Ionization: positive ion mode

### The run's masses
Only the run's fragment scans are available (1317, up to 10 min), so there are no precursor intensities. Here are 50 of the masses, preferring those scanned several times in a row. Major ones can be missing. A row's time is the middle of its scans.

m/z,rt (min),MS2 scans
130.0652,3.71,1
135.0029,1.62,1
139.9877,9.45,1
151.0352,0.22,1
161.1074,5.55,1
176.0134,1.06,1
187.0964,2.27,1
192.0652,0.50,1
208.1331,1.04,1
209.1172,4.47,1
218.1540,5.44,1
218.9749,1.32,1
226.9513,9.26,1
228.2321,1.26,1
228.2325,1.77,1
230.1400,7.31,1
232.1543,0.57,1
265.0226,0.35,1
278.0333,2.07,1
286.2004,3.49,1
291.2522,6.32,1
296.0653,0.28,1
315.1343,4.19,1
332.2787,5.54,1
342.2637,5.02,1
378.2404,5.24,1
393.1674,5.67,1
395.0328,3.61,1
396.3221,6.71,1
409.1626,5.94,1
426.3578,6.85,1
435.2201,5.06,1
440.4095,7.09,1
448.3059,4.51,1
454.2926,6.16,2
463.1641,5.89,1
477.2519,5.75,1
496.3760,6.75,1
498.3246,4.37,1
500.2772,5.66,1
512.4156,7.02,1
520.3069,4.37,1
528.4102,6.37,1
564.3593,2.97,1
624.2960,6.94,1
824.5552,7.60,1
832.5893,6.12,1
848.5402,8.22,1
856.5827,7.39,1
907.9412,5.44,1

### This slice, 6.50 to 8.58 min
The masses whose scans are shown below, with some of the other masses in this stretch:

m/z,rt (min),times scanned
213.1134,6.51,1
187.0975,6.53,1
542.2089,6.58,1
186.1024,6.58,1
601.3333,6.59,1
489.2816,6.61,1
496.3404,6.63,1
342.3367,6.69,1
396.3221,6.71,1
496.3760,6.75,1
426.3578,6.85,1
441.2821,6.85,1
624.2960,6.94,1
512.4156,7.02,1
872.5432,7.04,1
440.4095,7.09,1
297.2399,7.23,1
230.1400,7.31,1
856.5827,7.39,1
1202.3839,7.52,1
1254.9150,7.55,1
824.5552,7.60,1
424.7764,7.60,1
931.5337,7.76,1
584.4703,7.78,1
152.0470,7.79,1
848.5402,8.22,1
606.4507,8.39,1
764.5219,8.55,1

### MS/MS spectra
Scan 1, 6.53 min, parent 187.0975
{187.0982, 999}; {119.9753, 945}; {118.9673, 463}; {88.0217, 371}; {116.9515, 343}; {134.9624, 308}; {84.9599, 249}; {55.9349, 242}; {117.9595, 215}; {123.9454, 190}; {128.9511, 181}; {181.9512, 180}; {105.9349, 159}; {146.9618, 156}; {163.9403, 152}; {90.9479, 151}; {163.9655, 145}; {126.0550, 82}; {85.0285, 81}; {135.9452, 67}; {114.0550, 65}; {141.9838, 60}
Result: Likely inorganic or metal-containing ion.

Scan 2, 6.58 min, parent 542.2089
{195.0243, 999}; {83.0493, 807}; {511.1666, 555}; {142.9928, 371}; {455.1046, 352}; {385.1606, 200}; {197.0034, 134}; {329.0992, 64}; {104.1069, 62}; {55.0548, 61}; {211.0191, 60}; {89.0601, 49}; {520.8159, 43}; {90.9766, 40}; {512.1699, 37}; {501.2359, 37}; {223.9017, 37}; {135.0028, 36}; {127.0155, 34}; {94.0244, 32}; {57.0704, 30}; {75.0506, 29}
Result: Losses from the precursor: CH5N to 511.1666. Fragments with one fitting formula: 104.1069 C5H14NO+, 83.0493 C5H7O+, 55.0548 C4H7+.

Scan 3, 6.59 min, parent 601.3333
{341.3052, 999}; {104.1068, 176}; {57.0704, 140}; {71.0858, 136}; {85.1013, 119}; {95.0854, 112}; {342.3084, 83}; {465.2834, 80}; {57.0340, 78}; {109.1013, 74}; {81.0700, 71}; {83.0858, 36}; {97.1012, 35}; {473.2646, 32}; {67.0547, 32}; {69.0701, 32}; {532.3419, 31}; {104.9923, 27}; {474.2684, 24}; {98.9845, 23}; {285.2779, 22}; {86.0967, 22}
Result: Probably LPI 18:0, C27H53O12P, as [M+H]+.
Annotated peaks:
- 465.2834 C26H41O7+
- 341.3052 C21H41O3+
- 109.1013 C8H13+
- 95.0854 C7H11+
- 85.1013 C6H13+
- 81.0700 C6H9+
- 71.0858 C5H11+
- 57.0704 C4H9+
- 57.0340 C3H5O+

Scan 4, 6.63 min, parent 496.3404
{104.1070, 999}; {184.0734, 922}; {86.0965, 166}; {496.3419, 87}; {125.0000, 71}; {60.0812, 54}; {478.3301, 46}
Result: LPC 16:0, C24H50NO7P, [M+H]+; lysophosphatidylcholine by its class-specific fragments.
Annotated peaks:
- 496.3419 C24H51NO7P+ (precursor)
- 478.3301 C24H49NO6P+
- 184.0734 C5H15NO4P+
- 125.0000 C2H6O4P+
- 104.1070 C5H14NO+
- 86.0965 C5H12N+
- 60.0812 C3H10N+

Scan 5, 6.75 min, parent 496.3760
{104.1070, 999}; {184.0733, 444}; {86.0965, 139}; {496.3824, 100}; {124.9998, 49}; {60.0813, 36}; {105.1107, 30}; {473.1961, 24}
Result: Probably LPC O-17:0, C25H54NO6P, as [M+H]+.
Annotated peaks:
- 184.0733 C5H15NO4P+
- 124.9998 C2H6O4P+
- 104.1070 C5H14NO+
- 86.0965 C5H12N+

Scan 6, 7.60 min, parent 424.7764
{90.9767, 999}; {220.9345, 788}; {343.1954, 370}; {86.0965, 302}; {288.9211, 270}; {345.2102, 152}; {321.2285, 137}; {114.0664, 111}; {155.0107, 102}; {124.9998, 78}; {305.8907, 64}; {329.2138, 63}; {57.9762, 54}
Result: Fragments with one fitting formula: 114.0664 C4H8N3O+, 86.0965 C5H12N+. Commonly read as 86.0965 (leucine or isoleucine immonium), though other structures fit.

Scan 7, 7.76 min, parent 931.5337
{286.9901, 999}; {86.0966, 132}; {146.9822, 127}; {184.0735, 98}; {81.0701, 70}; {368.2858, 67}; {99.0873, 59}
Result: Fragments with one fitting formula: 86.0966 C5H12N+, 81.0701 C6H9+.

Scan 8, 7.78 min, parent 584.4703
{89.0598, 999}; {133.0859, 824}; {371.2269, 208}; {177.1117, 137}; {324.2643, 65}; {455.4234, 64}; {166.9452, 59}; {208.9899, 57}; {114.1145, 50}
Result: Tentatively CCCCCCCCCCCCCCOCCOCCOCCOCCOCCOCCOCCOCCO or a related isomer (C30H62O9, [M+NH4]+).
Annotated peaks:
- 371.2269 C16H35O9+
- 177.1117 C8H17O4+
- 133.0859 C6H13O3+
- 89.0598 C4H9O2+

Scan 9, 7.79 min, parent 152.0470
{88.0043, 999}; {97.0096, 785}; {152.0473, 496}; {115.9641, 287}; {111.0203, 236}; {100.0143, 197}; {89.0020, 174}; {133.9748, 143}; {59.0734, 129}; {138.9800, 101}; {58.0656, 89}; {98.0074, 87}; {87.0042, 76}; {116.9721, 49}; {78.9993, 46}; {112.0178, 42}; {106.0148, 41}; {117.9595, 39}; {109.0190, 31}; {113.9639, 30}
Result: Tentative composition C6H11KNO+. This ion alone may not settle the call. Some main peaks are unassigned, so the spectrum may be mixed.

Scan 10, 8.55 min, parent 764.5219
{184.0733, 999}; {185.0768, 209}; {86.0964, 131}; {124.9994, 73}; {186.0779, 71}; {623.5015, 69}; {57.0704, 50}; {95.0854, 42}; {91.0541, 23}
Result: Tentative composition C43H75NO8P+. Likely class: Glycerophospholipids.
Annotated peaks:
- 184.0733 C5H15NO4P+
- 124.9994 C2H6O4P+
- 95.0854 C7H11+
- 86.0964 C5H12N+
- 57.0704 C4H9+

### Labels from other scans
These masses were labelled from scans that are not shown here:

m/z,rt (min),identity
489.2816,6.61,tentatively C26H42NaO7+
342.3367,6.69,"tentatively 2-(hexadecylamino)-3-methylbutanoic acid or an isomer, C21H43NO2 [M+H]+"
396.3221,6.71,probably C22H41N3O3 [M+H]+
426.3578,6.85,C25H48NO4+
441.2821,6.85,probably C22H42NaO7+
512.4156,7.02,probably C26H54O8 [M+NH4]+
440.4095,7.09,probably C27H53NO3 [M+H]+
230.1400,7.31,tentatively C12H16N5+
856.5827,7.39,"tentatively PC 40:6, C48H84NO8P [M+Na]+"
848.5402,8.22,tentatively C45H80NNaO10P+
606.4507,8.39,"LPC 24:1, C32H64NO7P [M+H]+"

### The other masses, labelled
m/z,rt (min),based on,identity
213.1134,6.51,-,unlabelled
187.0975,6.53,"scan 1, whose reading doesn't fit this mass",unlabelled
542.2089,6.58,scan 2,unlabelled
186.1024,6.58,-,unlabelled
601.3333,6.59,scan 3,"likely LPI 18:0, C27H53O12P [M+H]+"
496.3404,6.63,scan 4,"LPC 16:0, C24H50NO7P [M+H]+"
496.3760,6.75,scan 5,"likely LPC O-17:0, C25H54NO6P [M+H]+"
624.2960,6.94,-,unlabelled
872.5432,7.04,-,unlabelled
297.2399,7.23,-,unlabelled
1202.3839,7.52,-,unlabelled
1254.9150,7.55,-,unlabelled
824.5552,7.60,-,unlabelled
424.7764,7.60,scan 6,unlabelled
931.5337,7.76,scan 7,unlabelled
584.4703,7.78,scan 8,"tentatively CCCCCCCCCCCCCCOCCOCCOCCOCCOCCOCCOCCOCCO or an isomer, C30H62O9 [M+NH4]+, usually a lab contaminant"
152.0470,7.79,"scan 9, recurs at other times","tentatively C6H11KNO+ (the spectrum may be mixed) (perhaps background, or a peak's tail)"
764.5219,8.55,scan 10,tentatively C43H75NO8P+